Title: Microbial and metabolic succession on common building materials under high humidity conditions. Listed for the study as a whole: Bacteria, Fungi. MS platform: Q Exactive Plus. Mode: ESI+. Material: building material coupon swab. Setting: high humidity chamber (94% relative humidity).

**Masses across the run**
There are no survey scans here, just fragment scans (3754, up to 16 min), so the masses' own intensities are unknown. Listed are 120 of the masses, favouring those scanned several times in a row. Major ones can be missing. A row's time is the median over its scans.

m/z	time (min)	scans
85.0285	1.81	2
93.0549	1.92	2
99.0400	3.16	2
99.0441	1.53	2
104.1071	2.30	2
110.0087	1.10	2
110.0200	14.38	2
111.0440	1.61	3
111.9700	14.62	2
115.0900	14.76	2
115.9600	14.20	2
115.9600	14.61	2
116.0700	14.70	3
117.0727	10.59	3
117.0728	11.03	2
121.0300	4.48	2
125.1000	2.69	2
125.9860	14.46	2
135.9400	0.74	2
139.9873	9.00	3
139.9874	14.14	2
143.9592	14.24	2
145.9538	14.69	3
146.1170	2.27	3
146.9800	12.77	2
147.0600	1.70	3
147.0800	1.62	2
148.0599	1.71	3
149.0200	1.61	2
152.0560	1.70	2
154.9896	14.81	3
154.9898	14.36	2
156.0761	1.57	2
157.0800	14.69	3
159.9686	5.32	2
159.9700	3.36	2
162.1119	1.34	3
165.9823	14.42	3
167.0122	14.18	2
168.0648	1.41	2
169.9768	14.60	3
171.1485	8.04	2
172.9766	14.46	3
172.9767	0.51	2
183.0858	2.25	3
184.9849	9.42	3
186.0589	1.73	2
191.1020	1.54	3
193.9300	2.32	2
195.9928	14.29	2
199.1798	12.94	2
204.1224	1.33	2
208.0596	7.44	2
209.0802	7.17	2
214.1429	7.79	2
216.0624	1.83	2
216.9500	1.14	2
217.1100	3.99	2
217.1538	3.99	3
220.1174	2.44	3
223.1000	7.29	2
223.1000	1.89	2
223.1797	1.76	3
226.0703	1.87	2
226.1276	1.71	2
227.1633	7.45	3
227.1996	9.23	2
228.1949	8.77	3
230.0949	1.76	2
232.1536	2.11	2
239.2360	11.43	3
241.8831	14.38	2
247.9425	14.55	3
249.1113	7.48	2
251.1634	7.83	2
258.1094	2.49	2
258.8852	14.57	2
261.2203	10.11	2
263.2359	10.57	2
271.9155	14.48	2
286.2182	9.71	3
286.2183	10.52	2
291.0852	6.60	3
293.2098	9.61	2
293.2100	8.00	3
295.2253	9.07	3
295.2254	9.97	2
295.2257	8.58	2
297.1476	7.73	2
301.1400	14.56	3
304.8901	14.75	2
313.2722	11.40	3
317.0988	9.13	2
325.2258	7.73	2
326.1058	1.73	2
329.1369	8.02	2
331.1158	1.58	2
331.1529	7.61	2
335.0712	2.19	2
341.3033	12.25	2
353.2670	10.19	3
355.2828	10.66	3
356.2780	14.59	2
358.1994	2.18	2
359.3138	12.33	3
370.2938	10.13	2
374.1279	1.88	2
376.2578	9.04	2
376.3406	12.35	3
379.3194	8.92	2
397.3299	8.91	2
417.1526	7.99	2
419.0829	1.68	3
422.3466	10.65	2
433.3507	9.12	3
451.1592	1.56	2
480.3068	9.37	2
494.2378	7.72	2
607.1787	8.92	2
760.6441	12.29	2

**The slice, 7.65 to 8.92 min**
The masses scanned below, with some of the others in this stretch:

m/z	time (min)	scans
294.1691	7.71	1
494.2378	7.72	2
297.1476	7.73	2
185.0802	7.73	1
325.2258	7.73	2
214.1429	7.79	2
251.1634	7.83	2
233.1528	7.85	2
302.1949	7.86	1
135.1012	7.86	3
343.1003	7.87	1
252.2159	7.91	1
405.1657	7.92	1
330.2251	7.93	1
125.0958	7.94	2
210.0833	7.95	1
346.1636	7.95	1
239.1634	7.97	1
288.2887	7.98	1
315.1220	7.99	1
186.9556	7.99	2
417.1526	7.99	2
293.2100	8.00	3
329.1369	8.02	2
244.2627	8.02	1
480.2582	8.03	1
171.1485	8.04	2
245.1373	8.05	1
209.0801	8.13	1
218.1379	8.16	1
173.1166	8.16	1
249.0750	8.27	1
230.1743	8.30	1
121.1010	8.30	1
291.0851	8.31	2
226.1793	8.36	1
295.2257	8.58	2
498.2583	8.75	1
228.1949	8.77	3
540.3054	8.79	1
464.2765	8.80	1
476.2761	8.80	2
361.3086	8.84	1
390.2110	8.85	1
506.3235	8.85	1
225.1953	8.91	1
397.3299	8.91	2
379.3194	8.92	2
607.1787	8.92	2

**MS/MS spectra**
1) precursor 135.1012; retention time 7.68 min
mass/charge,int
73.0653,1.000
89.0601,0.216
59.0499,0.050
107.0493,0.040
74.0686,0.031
[M+H]+ of C6H14O3, probably 2-(2-Ethoxyethoxy)ethanol, CCOCCOCCO. Estimated probability 0.80. Likely class: Organooxygen compounds.
Peak assignments:
- 59.0499 C3H7O+ loss of C3H8O2
- 73.0653 C4H9O+ (*CCOCC)
- 89.0601 C4H9O2+ loss of C2H6O
Chance of each structure for C6H14O3 [M+H]+:
- 2-(2-Ethoxyethoxy)ethanol, CCOCCOCCO 0.80
- other 0.20

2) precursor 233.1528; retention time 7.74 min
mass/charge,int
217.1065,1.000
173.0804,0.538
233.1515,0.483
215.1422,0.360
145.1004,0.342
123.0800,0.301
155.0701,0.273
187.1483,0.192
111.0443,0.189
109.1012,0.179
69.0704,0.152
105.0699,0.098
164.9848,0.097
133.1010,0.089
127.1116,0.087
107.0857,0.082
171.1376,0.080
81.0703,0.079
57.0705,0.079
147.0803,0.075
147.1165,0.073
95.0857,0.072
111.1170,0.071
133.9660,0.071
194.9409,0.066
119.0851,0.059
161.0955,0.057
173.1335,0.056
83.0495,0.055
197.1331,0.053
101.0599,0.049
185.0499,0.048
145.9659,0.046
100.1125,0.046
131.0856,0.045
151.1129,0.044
Composition C15H21O2+; not identified further.

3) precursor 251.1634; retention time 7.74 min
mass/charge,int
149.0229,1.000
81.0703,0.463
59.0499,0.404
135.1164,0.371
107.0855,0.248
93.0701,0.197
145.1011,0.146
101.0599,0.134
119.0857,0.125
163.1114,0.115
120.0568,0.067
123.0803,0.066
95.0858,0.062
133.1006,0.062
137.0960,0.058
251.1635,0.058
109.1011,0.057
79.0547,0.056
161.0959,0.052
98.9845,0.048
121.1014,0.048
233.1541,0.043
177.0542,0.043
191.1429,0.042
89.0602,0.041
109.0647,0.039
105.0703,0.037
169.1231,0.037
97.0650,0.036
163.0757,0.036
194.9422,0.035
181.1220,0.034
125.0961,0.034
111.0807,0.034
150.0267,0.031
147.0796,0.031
Likely formula C15H22O3 ([M+H]+, ion C15H23O3+). Estimated probability 0.93.
Peak assignments:
- 59.0499 C3H7O+
- 79.0547 C6H7+
- 81.0703 C6H9+
- 93.0701 C7H9+
- 95.0858 C7H11+
- 101.0599 C5H9O2+
- 107.0855 C8H11+
- 109.1011 C8H13+
- 119.0857 C9H11+
- 121.1014 C9H13+
- 123.0803 C8H11O+
- 133.1006 C10H13+
- 135.1164 C10H15+
- 137.0960 C9H13O+
- 145.1011 C11H13+
- 161.0959 C11H13O+ loss of C4H10O2
- 163.1114 C11H15O+ loss of C4H8O2
- 191.1429 C13H19O+ loss of C2H4O2
- 233.1541 C15H21O2+ loss of H2O
- 251.1635 C15H23O3+ precursor

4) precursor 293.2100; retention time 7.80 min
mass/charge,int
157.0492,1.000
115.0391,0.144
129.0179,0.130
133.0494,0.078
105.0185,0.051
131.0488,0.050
Best ion formula, uncertain: C18H29O3+. This scan alone may not settle the call. Some main peaks are unassigned, so the spectrum may be mixed.

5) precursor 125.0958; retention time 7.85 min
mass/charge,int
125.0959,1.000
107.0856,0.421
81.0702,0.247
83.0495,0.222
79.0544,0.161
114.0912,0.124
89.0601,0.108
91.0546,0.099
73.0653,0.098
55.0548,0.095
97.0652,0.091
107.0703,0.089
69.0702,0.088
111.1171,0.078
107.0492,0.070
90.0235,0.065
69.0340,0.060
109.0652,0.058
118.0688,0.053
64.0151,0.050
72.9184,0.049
Composition C8H13O+; not identified further. Estimated probability 1.00.
Peak assignments:
- 55.0548 C4H7+ loss of C4H6O
- 69.0340 C4H5O+ loss of C4H8
- 69.0702 C5H9+ loss of C3H4O
- 73.0653 C4H9O+ loss of C4H4
- 79.0544 C6H7+ loss of C2H6O
- 81.0702 C6H9+ loss of C2H4O
- 83.0495 C5H7O+ loss of C3H6
- 91.0546 C7H7+
- 97.0652 C6H9O+ loss of C2H4
- 107.0856 C8H11+ loss of H2O
- 109.0652 C7H9O+ loss of CH4
- 125.0959 C8H13O+ precursor

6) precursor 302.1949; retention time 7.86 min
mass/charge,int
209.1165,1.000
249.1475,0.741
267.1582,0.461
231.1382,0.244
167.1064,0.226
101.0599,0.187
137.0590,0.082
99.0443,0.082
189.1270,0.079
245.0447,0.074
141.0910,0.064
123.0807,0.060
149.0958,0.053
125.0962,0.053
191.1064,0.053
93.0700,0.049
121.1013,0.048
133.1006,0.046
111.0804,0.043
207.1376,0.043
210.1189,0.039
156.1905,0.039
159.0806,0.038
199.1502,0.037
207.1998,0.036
Likely formula C15H24O5 ([M+NH4]+, ion C15H28NO5+). Estimated probability 0.95.
Peak assignments:
- 93.0700 C7H9+
- 99.0443 C5H7O2+
- 101.0599 C5H9O2+
- 111.0804 C7H11O+
- 121.1013 C9H13+
- 123.0807 C8H11O+
- 125.0962 C8H13O+
- 133.1006 C10H13+
- 137.0590 C8H9O2+
- 141.0910 C8H13O2+
- 149.0958 C10H13O+
- 167.1064 C10H15O2+
- 189.1270 C13H17O+
- 191.1064 C12H15O2+
- 207.1376 C13H19O2+
- 209.1165 C12H17O3+
- 231.1382 C15H19O2+
- 249.1475 C15H21O3+ loss of 2 H2O + NH3
- 267.1582 C15H23O4+ loss of H2O + NH3

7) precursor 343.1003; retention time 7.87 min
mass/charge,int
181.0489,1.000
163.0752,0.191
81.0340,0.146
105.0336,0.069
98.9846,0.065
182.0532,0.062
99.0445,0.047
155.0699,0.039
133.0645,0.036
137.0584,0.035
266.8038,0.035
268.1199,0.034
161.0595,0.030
[M+H-H2O]+ of C15H20O10; a weak lead is COc1cc(C(=O)OCC2OC(O)C(O)C(O)C2O)cc(OC)c1O or something close to it. Estimated probability 0.70.
Peak assignments:
- 81.0340 C5H5O+
- 99.0445 C5H7O2+
- 105.0336 C7H5O+
- 163.0752 C10H11O2+
- 181.0489 C9H9O4+

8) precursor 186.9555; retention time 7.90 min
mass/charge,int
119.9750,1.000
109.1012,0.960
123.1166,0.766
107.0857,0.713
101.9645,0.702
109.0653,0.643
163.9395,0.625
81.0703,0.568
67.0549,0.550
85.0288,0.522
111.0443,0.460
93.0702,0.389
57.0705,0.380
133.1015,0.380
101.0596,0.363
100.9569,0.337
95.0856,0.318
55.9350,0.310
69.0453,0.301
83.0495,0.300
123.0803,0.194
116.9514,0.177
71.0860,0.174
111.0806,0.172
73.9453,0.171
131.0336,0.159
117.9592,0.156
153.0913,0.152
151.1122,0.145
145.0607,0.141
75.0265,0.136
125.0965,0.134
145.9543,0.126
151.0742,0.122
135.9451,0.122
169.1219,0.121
Reads as inorganic or metal-containing ion. This scan alone may not settle the call. Estimated probability 0.78.

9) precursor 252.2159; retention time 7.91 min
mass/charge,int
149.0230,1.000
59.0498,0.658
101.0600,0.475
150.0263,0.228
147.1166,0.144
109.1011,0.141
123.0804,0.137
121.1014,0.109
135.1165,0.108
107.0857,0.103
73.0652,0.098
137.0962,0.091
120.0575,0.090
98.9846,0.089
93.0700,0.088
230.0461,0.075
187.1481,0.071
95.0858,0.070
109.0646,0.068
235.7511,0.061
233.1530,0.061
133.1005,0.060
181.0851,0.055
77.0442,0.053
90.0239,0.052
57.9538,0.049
No formula scored well. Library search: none.

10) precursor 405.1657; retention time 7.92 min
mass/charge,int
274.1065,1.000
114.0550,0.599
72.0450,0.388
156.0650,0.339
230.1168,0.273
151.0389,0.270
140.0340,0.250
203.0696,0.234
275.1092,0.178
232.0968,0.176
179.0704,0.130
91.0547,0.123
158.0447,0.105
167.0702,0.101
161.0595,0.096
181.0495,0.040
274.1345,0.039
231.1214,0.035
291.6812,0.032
Low-mass fragments fit 140.0340 C6H6NO3+, 114.0550 C5H8NO2+, 91.0547 C7H7+, 72.0450 C3H6NO+. Ranked ion formulas (unconfirmed): C20H25N2O7+ 0.11. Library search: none.

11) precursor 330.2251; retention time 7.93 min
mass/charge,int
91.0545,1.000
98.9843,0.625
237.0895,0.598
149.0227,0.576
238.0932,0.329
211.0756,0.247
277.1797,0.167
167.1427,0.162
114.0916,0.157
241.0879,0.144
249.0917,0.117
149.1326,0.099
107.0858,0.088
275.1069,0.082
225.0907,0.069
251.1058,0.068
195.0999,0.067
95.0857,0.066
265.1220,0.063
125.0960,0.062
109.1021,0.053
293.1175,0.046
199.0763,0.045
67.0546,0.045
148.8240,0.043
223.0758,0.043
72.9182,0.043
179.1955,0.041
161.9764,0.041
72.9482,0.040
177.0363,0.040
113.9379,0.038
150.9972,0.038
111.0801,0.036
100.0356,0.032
Best ion formula, uncertain: C17H32NO5+. This scan alone may not settle the call. Estimated probability 0.56.
Peak assignments:
- 67.0546 C5H7+
- 91.0545 C7H7+
- 95.0857 C7H11+
- 107.0858 C8H11+
- 114.0916 C6H12NO+
- 125.0960 C8H13O+
- 149.0227 C8H5O3+
- 149.1326 C11H17+
- 167.1427 C11H19O+
- 277.1797 C17H25O3+ loss of 2 H2O + NH3
Chance of each structure for C17H28O5 [M+NH4]+:
- Arteether, CCOC1OC2OC3(C)CCC4C(C)CCC(C1C)C24OO3 0.14
- other 0.86

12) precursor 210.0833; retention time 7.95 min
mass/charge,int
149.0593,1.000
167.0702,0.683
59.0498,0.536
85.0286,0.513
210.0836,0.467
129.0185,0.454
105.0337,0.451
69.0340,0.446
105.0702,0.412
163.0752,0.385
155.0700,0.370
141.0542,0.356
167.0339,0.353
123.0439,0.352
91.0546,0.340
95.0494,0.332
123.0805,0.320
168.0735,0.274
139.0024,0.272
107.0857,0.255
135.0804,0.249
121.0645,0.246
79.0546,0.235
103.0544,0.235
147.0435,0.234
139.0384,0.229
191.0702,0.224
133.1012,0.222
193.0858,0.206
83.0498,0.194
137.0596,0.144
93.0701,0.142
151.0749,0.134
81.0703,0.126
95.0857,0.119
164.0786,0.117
Best ion formula, uncertain: C11H13O4+. What was isolated is the M+1 isotope of that ion. Estimated probability 0.79.

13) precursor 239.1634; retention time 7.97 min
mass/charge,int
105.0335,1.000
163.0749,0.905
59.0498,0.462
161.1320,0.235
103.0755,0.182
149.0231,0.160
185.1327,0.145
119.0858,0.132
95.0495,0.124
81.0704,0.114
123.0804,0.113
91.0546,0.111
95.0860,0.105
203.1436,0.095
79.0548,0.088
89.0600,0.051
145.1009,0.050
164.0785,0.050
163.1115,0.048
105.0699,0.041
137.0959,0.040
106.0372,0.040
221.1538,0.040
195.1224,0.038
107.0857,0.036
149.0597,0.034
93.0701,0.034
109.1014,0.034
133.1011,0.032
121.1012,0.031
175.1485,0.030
Likely formula C14H22O3 ([M+H]+, ion C14H23O3+). Estimated probability 0.90.
Peak assignments:
- 59.0498 C3H7O+
- 79.0548 C6H7+
- 81.0704 C6H9+
- 91.0546 C7H7+
- 95.0495 C6H7O+
- 95.0860 C7H11+
- 103.0755 C5H11O2+
- 105.0335 C7H5O+
- 105.0699 C8H9+
- 119.0858 C9H11+
- 123.0804 C8H11O+
- 137.0959 C9H13O+
- 145.1009 C11H13+
- 161.1320 C12H17+ loss of C2H6O3
- 163.1115 C11H15O+ loss of C3H8O2
- 185.1327 C14H17+ loss of 3 H2O
- 203.1436 C14H19O+ loss of 2 H2O

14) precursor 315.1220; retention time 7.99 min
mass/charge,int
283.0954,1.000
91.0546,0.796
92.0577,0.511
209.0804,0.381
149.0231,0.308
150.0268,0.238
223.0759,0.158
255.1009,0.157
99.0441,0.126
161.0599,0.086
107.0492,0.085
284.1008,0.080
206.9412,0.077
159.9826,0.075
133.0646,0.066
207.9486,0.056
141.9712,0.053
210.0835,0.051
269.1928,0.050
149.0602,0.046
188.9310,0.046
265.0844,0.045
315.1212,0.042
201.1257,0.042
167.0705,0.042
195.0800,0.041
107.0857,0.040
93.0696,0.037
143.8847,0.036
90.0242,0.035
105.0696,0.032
Best ion formula, uncertain: C18H19O5+. Estimated probability 0.84.
Peak assignments:
- 91.0546 C7H7+
- 99.0441 C5H7O2+
- 107.0492 C7H7O+
- 107.0857 C8H11+
- 133.0646 C9H9O+
- 149.0231 C8H5O3+
- 149.0602 C9H9O2+
- 161.0599 C10H9O2+
- 167.0705 C9H11O3+
- 195.0800 C14H11O+
- 209.0804 C11H13O4+
- 223.0759 C15H11O2+ loss of C3H8O3
- 255.1009 C16H15O3+ loss of C2H4O2
- 265.0844 C17H13O3+
- 283.0954 C17H15O4+ loss of CH4O
- 315.1212 C18H19O5+ precursor

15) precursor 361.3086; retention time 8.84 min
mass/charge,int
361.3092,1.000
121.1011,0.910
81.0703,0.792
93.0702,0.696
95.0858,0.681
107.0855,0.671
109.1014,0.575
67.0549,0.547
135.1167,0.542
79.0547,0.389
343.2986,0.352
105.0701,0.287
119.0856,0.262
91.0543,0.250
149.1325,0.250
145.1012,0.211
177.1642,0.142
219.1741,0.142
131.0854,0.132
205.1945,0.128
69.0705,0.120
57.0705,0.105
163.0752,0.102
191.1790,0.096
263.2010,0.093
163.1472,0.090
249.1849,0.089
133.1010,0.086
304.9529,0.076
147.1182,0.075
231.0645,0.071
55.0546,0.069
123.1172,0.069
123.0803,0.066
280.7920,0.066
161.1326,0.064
Composition C24H41O2+; not identified further. Estimated probability 1.00. Likely class: Fatty Acyls.
Peak assignments:
- 55.0546 C4H7+
- 57.0705 C4H9+
- 67.0549 C5H7+
- 69.0705 C5H9+
- 79.0547 C6H7+
- 81.0703 C6H9+
- 91.0543 C7H7+
- 93.0702 C7H9+
- 95.0858 C7H11+
- 105.0701 C8H9+
- 107.0855 C8H11+
- 109.1014 C8H13+
- 119.0856 C9H11+
- 121.1011 C9H13+
- 123.0803 C8H11O+
- 123.1172 C9H15+
- 131.0854 C10H11+
- 133.1010 C10H13+
- 135.1167 C10H15+
- 145.1012 C11H13+
- 149.1325 C11H17+
- 161.1326 C12H17+
- 163.0752 C10H11O2+
- 163.1472 C12H19+
- 177.1642 C13H21+
- 191.1790 C14H23+
- 205.1945 C15H25+
- 219.1741 C15H23O+
- 249.1849 C16H25O2+
- 263.2010 C17H27O2+ loss of C7H14
- 343.2986 C24H39O+ loss of H2O
- 361.3092 C24H41O2+ precursor

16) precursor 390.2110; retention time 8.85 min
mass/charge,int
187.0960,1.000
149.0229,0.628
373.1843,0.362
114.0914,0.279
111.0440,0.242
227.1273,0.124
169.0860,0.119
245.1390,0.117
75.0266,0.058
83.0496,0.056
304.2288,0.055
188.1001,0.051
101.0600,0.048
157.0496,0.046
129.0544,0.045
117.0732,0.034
Composition C18H32NO8+; not identified further. Estimated probability 0.97.
Peak assignments:
- 83.0496 C5H7O+
- 101.0600 C5H9O2+
- 111.0440 C6H7O2+
- 129.0544 C6H9O3+
- 149.0229 C8H5O3+
- 157.0496 C7H9O4+
- 169.0860 C9H13O3+
- 187.0960 C9H15O4+
- 227.1273 C12H19O4+
- 245.1390 C12H21O5+
- 373.1843 C18H29O8+ loss of NH3

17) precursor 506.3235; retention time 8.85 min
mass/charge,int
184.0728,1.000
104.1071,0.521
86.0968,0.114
[M+H]+ of LPC 17:2, C25H48NO7P (rule-based lipid annotation).
Peak assignments:
- 86.0968 C5H12N+
- 104.1071 C5H14NO+
- 184.0728 C5H15NO4P+

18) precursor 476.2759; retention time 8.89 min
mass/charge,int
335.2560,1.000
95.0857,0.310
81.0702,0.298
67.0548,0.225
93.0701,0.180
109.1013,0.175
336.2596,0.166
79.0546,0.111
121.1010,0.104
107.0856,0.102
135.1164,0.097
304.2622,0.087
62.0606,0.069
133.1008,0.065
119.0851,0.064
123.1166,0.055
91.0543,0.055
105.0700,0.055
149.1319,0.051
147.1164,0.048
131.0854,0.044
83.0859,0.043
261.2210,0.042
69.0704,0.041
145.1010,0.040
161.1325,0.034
lysophosphatidylethanolamine; LPE 18:3; C23H42NO7P; [M+H]+. The chain is known only by its carbons and double bonds.
Peak assignments:
- 62.0606 C2H8NO+
- 67.0548 C5H7+
- 69.0704 C5H9+
- 79.0546 C6H7+
- 81.0702 C6H9+
- 83.0859 C6H11+
- 91.0543 C7H7+
- 93.0701 C7H9+
- 95.0857 C7H11+
- 105.0700 C8H9+
- 107.0856 C8H11+
- 109.1013 C8H13+
- 119.0851 C9H11+
- 121.1010 C9H13+
- 123.1166 C9H15+
- 131.0854 C10H11+
- 133.1008 C10H13+
- 135.1164 C10H15+
- 145.1010 C11H13+
- 147.1164 C11H15+
- 149.1319 C11H17+
- 261.2210 C18H29O+
- 304.2622 C20H34NO+
- 335.2560 C21H35O3+

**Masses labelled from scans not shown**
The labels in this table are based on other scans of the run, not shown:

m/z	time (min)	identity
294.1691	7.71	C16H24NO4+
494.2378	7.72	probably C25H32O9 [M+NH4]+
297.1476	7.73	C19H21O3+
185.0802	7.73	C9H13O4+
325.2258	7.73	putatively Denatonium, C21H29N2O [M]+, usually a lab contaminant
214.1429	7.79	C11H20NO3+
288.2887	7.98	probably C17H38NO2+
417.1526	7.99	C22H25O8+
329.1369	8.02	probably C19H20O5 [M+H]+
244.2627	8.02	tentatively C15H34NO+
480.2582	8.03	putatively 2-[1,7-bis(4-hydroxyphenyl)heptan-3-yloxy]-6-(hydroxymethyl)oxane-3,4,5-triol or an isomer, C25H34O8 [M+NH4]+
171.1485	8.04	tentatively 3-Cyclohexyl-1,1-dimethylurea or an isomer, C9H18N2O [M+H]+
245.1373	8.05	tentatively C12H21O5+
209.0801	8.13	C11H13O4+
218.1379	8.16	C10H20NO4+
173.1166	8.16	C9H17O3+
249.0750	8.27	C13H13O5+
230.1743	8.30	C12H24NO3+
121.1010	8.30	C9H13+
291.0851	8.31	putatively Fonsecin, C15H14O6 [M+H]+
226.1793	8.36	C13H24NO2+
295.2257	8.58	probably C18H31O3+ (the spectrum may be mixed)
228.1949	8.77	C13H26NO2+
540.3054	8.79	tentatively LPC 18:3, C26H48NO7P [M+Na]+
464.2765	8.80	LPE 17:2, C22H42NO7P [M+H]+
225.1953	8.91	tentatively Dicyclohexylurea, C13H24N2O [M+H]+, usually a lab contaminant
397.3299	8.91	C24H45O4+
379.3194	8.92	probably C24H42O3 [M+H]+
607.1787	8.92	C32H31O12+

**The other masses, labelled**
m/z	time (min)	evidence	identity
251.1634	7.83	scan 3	probably C15H22O3 [M+H]+
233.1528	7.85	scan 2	probably C15H21O2+
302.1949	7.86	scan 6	probably C15H24O5 [M+NH4]+
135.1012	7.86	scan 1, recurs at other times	likely 2-(2-Ethoxyethoxy)ethanol, C6H14O3 [M+H]+, usually a lab contaminant (perhaps background, or a peak's tail)
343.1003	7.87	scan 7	tentatively COc1cc(C(=O)OCC2OC(O)C(O)C(O)C2O)cc(OC)c1O or an isomer, C15H20O10 [M+H-H2O]+
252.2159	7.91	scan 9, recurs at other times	unlabelled (perhaps background, or a peak's tail)
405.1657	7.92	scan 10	unlabelled
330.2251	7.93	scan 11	tentatively C17H32NO5+
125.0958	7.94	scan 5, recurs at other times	C8H13O+ (perhaps background, or a peak's tail)
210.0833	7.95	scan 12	perhaps an isotope peak of C11H13O4+
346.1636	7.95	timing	probably [M+NH4]+ of the molecule that gives 329.1369 (C19H20O5)
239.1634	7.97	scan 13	probably C14H22O3 [M+H]+
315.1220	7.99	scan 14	tentatively C18H19O5+
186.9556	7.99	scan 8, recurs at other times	probably an inorganic or metal-containing ion (perhaps background, or a peak's tail)
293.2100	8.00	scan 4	tentatively C18H29O3+ (the spectrum may be mixed)
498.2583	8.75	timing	probably [M+Na]+ of the molecule that gives 476.2761 (LPE 18:3)
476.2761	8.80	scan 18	LPE 18:3, C23H42NO7P [M+H]+
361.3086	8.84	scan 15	C24H41O2+
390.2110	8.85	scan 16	C18H32NO8+
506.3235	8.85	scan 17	LPC 17:2, C25H48NO7P [M+H]+

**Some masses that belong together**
- At 8.02 min, 2 masses probably come from one molecule, C19H20O5: 329.1369 [M+H]+ and 346.1636 [M+NH4]+.
- At 8.80 min, 2 masses probably come from one molecule, LPE 18:3 (C23H42NO7P): 476.2761 [M+H]+ and 498.2583 [M+Na]+.